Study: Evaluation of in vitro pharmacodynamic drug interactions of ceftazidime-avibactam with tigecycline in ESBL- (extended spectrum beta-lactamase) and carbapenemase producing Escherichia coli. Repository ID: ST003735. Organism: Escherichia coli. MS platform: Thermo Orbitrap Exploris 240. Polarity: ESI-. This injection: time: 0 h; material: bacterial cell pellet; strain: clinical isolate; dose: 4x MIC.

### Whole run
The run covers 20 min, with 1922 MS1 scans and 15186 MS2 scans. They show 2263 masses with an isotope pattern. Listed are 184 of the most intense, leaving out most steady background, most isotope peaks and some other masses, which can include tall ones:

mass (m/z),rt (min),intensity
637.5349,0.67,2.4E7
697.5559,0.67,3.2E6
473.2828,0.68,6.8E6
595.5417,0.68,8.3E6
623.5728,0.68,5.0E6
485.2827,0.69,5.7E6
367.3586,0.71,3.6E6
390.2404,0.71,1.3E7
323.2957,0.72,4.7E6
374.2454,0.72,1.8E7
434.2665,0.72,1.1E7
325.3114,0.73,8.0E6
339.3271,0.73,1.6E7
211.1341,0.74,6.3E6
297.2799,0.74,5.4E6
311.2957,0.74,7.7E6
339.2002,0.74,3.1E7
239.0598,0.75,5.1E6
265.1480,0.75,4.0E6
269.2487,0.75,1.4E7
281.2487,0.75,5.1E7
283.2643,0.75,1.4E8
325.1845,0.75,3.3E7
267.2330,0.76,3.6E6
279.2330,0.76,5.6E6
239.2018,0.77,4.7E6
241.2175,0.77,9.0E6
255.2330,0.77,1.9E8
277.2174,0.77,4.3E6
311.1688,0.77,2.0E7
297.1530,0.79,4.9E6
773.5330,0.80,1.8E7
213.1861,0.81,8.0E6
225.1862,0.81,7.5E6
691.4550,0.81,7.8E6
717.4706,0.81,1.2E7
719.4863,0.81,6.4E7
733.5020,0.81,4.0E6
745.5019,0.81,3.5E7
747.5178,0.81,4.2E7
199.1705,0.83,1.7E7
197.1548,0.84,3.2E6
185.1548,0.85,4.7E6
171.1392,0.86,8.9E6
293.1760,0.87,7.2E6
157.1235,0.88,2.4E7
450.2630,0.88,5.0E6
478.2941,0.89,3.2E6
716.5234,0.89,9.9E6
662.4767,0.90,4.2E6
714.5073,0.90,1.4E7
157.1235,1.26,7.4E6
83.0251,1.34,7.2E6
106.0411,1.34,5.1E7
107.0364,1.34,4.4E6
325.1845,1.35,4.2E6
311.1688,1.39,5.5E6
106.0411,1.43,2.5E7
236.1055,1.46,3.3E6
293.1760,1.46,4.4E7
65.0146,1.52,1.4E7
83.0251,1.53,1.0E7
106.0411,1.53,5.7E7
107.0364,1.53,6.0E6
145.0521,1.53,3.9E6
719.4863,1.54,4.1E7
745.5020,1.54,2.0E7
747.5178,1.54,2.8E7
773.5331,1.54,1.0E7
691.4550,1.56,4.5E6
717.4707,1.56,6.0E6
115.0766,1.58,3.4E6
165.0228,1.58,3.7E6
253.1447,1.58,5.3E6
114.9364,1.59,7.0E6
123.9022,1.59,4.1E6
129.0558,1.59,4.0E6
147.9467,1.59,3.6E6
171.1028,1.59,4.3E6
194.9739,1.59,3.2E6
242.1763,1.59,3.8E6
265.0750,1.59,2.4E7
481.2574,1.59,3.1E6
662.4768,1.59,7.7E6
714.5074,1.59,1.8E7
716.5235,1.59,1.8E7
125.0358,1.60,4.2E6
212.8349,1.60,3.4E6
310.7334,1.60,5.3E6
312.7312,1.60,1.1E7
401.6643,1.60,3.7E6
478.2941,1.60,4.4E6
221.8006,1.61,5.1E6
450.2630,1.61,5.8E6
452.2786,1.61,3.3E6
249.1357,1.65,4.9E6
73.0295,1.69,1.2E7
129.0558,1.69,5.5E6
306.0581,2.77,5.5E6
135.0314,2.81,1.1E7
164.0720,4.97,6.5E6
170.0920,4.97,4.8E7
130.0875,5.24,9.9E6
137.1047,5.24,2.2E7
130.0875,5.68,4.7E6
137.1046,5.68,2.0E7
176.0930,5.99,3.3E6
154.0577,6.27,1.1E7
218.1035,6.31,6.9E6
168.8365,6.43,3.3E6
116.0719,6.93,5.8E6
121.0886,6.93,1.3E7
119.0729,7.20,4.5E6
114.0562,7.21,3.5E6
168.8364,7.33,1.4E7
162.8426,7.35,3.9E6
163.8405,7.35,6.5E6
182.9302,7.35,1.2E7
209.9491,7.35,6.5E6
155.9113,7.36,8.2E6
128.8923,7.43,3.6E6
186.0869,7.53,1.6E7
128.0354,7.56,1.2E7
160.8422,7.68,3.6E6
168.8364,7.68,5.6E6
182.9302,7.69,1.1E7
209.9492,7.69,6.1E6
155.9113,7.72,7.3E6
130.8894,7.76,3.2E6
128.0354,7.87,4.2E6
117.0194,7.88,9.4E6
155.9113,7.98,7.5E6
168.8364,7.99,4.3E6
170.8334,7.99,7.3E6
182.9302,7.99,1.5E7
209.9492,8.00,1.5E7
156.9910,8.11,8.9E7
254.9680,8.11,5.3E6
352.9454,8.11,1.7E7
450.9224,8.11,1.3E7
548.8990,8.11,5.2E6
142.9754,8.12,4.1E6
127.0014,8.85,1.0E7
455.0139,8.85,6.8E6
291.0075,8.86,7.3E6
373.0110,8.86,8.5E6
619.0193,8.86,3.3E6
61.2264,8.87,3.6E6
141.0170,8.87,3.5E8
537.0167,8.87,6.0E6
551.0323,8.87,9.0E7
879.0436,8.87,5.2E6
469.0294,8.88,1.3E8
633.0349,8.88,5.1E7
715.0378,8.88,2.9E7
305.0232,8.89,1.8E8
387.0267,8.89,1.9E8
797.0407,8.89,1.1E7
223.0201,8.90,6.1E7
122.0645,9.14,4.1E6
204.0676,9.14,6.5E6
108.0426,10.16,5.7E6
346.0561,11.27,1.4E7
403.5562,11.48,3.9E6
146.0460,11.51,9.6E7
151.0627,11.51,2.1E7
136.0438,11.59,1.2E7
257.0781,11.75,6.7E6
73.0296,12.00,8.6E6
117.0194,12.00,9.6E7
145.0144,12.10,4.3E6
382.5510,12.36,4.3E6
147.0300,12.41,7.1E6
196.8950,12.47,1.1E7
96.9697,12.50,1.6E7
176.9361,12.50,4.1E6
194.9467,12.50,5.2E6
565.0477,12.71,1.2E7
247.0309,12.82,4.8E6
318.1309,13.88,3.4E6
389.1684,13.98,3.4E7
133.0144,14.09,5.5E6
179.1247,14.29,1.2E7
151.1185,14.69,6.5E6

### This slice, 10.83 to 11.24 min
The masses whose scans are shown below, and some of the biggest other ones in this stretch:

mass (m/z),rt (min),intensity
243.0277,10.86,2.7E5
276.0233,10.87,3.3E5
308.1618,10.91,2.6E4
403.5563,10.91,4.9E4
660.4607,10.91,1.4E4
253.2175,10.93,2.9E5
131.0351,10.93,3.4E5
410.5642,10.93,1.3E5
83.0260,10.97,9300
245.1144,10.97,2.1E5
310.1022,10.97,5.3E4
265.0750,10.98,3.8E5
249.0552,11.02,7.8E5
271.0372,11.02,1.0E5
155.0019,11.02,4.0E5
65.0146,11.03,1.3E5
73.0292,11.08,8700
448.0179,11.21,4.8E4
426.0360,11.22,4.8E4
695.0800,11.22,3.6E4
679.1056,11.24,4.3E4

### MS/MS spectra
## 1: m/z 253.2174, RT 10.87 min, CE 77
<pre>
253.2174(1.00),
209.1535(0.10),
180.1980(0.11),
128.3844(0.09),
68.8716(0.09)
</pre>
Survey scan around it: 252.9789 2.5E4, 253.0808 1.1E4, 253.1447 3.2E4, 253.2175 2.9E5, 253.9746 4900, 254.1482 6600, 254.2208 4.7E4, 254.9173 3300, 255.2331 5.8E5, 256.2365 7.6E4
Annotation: Composition C16H29O2-; not identified further. A better scan would help confirm this.

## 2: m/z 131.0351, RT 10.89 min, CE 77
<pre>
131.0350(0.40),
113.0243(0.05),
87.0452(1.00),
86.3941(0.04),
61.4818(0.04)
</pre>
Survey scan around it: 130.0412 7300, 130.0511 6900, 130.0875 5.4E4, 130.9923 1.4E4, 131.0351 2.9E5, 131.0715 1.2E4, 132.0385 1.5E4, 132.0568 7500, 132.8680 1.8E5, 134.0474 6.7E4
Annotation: Composition C5H7O4-; not identified further.
Peak assignments:
87.0452 C4H7O2- (CO2 lost)
113.0243 C5H5O3- (H2O lost)
131.0350 precursor

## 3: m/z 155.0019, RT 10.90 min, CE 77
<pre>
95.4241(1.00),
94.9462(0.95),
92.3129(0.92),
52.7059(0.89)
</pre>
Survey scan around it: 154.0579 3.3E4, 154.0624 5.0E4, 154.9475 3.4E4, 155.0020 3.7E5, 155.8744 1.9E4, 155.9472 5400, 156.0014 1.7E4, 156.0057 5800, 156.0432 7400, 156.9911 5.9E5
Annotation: Composition C3H7O5S-; not identified further. A better scan would help confirm this. Much of the strong signal is not assigned to this ion.

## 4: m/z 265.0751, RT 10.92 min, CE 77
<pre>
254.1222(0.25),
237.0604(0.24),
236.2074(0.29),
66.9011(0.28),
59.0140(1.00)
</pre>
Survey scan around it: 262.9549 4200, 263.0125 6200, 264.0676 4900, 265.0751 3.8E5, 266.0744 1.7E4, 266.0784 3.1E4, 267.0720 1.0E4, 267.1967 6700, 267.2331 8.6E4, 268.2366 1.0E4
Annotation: Best ion formula, uncertain: C10H17O6S-. A better scan would help confirm this. Much of the strong signal is not assigned to this ion.

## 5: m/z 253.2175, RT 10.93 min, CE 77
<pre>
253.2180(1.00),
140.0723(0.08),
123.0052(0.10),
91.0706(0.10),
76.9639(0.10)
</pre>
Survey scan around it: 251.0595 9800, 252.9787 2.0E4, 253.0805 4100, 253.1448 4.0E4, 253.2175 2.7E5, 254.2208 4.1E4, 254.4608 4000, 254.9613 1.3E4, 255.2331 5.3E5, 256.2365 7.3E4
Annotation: Composition C16H29O2-; not identified further.

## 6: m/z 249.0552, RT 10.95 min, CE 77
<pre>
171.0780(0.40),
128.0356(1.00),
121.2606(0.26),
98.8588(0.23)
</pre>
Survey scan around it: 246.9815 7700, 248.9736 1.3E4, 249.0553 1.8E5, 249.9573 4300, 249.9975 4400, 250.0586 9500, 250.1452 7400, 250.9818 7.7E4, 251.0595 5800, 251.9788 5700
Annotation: [M-H]- of C8H14N2O5S; probably gamma-Glutamylcysteine, NC(CCC(=O)NC(CS)C(=O)O)C(=O)O or a near isomer.
Candidates for C8H14N2O5S [M-H]-, with the chance of each:
gamma-Glutamylcysteine, NC(CCC(=O)NC(CS)C(=O)O)C(=O)O, p=48%
glutamylcysteine, NC(CCC(=O)O)C(=O)NC(CS)C(=O)O, p=14%
Cys-Glu, NC(CS)C(=O)NC(CCC(=O)O)C(=O)O, p=9%
something else, p=29%
Peak assignments:
128.0356 C5H6NO3-
171.0780 C7H11N2O3- (CH2O2S lost)

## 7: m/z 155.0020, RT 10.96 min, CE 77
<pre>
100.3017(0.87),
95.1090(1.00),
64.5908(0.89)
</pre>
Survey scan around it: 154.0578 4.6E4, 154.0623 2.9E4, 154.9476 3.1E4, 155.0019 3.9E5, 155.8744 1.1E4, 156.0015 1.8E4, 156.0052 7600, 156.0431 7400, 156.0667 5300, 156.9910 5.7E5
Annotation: Best ion formula, uncertain: C3H7O5S-. A better scan would help confirm this.

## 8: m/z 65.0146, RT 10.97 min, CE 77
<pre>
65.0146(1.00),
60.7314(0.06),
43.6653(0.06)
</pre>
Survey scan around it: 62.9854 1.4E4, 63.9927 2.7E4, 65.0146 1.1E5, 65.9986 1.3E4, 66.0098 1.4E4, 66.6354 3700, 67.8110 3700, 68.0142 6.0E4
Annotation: Best ion formula, uncertain: C3HN2-. A better scan would help confirm this.

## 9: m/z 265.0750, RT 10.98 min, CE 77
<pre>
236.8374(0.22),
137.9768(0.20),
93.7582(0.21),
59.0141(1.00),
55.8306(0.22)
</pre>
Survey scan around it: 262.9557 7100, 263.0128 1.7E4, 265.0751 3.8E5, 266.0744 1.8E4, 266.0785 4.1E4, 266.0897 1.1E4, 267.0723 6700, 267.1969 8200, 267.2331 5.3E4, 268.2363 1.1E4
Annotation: Best ion formula, uncertain: C10H17O6S-. A better scan would help confirm this.
Peak assignments:
59.0141 C2H3O2-

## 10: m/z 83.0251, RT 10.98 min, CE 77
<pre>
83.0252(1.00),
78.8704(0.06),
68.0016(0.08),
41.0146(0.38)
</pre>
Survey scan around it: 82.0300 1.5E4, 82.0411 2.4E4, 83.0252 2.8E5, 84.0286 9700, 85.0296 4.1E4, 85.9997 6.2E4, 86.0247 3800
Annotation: Likely formula C3H4N2O ([M-H]-, ion C3H3N2O-).
Candidates for C3H4N2O [M-H]-, with the chance of each:
1,3-Dihydroimidazol-2-one, O=c1[nH]cc[nH]1, p=28%
Cyanoacetamide, N#CCC(N)=O, p=4%
something else, p=68%
Peak assignments:
68.0016 C2N2O-•
83.0252 precursor

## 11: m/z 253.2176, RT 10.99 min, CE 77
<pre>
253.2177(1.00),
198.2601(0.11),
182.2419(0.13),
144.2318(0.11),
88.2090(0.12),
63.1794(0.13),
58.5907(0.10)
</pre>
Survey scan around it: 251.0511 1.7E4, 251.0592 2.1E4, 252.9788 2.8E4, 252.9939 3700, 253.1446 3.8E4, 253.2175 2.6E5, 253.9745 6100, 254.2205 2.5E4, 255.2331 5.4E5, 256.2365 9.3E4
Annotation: Composition C16H29O2-; not identified further. A better scan would help confirm this.

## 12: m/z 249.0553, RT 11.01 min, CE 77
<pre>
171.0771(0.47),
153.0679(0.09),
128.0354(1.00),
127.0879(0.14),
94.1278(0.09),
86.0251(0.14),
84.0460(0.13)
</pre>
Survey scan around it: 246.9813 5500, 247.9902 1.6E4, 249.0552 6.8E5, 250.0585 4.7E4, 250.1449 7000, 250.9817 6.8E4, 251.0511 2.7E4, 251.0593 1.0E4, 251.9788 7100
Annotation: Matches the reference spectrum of gamma-Glutamylcysteine. Formula C8H14N2O5S, ion [M-H]-, structure NC(CCC(O)=NC(CS)C(=O)O)C(=O)O.
Peak assignments:
86.0251 C3H4NO2-
127.0879 C6H11N2O-
128.0354 C5H6NO3-
153.0679 C7H9N2O2- (CH4O3S lost)
171.0771 C7H11N2O3- (CH2O2S lost)

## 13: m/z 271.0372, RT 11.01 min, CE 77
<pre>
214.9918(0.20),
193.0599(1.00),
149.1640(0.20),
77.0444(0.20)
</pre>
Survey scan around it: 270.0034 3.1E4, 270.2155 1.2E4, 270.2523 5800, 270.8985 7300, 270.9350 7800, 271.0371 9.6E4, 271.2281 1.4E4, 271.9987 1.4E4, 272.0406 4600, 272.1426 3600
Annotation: Elutes with scan 6, and the two masses fit one molecule, C8H14N2O5S, as [M-H]- there and [M+Na-2H]- here. Likely gamma-Glutamylcysteine, NC(CCC(=O)NC(CS)C(=O)O)C(=O)O (C8H14N2O5S, [M+Na-2H]-). Another ion of the same compound would help confirm this.
Peak assignments:
193.0599 C7H10N2NaO3- (CH2O2S lost)

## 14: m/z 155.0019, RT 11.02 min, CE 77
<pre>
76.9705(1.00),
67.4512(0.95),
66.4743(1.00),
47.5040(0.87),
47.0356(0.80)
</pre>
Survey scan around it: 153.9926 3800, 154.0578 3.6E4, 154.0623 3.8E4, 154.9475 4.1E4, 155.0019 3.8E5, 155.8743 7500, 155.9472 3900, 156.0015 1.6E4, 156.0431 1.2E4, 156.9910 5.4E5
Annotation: Best ion formula, uncertain: C3H7O5S-. Much of the strong signal is not assigned to this ion.

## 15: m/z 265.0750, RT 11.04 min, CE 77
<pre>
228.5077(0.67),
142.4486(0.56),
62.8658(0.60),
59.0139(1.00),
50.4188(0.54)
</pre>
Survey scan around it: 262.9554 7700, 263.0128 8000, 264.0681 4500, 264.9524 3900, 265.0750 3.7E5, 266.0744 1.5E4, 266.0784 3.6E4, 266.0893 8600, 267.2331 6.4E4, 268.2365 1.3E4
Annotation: Composition C10H17O6S-; not identified further. A better scan would help confirm this. Much of the strong signal is not assigned to this ion.

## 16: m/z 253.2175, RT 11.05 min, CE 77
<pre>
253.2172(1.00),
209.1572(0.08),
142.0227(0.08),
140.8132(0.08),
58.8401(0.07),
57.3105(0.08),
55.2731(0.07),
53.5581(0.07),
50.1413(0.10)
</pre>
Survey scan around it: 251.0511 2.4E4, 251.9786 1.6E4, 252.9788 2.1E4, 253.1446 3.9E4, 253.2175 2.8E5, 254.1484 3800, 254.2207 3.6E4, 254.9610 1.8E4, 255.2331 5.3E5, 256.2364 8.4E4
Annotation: Composition C16H29O2-; not identified further. A better scan would help confirm this.

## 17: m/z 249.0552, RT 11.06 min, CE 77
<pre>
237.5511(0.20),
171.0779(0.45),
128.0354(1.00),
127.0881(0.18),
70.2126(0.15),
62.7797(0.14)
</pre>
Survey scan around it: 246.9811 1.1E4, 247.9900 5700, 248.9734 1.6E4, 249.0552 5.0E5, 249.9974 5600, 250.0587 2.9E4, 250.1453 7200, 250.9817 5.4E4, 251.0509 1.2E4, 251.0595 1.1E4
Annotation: gamma-Glutamylcysteine, NC(CCC(=O)NC(CS)C(=O)O)C(=O)O; C8H14N2O5S, [M-H]-. No standard was run.
Candidates for C8H14N2O5S [M-H]-, with the chance of each:
gamma-Glutamylcysteine, NC(CCC(=O)NC(CS)C(=O)O)C(=O)O, p=92%
something else, p=8%
Peak assignments:
127.0881 C6H11N2O-
128.0354 C5H6NO3- from *C(=O)CCC(N)C(=O)O
171.0779 C7H11N2O3- (CH2O2S lost)

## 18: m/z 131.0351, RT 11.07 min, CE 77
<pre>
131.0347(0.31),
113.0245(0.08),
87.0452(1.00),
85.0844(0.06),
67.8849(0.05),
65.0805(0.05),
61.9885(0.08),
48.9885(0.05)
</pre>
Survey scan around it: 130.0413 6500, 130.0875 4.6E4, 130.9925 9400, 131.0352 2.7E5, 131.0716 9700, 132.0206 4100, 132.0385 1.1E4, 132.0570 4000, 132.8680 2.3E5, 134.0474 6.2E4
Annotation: Composition C5H7O4-; not identified further.
Peak assignments:
87.0452 C4H7O2- (CO2 lost)
113.0245 C5H5O3- (H2O lost)
131.0347 precursor

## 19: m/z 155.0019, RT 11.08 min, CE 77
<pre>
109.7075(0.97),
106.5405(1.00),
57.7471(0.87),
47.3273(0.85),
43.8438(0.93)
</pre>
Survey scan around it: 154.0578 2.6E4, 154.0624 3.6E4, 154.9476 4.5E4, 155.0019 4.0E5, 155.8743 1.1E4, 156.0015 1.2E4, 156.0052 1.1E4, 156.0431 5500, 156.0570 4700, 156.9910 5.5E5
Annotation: Best ion formula, uncertain: C3H7O5S-. A better scan would help confirm this. Much of the strong signal is not assigned to this ion.

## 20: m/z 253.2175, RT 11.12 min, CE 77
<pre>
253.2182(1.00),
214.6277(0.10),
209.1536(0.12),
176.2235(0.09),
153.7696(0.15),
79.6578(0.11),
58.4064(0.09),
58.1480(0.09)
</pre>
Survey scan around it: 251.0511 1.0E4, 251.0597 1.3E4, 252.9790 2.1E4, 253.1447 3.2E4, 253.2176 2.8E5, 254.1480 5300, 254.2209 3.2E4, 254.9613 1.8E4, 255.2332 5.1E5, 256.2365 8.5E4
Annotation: Composition C16H29O2-; not identified further. A better scan would help confirm this.

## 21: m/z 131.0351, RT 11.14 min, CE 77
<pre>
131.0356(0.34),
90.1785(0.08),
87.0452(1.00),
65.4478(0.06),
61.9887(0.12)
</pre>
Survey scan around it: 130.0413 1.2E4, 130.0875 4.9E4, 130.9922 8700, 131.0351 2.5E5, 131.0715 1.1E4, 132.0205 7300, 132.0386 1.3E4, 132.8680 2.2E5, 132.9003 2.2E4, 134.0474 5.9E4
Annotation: Composition C5H7O4-; not identified further.
Peak assignments:
87.0452 C4H7O2- (CO2 lost)
131.0356 precursor

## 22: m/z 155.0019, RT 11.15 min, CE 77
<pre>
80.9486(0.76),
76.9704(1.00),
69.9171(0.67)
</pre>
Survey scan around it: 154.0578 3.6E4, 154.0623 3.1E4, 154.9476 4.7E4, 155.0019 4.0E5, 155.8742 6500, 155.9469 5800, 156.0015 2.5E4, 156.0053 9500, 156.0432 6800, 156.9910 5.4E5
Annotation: Best ion formula, uncertain: C3H7O5S-. A better scan would help confirm this.

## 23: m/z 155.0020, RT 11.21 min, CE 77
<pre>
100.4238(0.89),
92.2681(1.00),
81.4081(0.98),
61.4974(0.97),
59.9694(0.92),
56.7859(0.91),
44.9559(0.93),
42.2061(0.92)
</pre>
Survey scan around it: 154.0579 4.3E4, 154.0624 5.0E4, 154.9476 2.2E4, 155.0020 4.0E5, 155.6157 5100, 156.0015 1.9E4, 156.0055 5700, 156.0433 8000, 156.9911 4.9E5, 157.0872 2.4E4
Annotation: Best ion formula, uncertain: C3H7O5S-. A better scan would help confirm this. Much of the strong signal is not assigned to this ion.

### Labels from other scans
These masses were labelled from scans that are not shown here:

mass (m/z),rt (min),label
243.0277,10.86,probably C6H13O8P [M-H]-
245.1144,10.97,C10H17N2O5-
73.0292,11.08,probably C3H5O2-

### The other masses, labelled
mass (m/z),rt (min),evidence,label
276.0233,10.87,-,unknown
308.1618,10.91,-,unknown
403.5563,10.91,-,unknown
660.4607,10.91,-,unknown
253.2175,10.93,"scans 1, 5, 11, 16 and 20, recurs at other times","probably C16H29O2- (perhaps background, or a peak's tail)"
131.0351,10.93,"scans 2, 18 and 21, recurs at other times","C5H7O4- (perhaps background, or a peak's tail)"
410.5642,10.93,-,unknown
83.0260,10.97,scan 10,probably C3H4N2O [M-H]-
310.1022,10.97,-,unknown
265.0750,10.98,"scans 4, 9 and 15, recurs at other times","tentatively C10H17O6S- (the spectrum may be mixed) (perhaps background, or a peak's tail)"
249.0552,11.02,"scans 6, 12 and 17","likely gamma-Glutamylcysteine or an isomer, C8H14N2O5S [M-H]-"
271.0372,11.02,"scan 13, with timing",probably [M+Na-2H]- of the molecule that gives 249.0552 (likely gamma-Glutamylcysteine or an isomer)
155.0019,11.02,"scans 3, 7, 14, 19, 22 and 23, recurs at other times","probably C3H7O5S- (the spectrum may be mixed) (perhaps background, or a peak's tail)"
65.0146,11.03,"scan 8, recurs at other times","tentatively C3HN2- (perhaps background, or a peak's tail)"
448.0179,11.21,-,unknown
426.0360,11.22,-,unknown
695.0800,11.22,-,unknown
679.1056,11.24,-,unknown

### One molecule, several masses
- At 11.02 min, 2 masses probably come from one molecule, likely gamma-Glutamylcysteine or an isomer (C8H14N2O5S): 249.0552 [M-H]- and 271.0372 [M+Na-2H]-.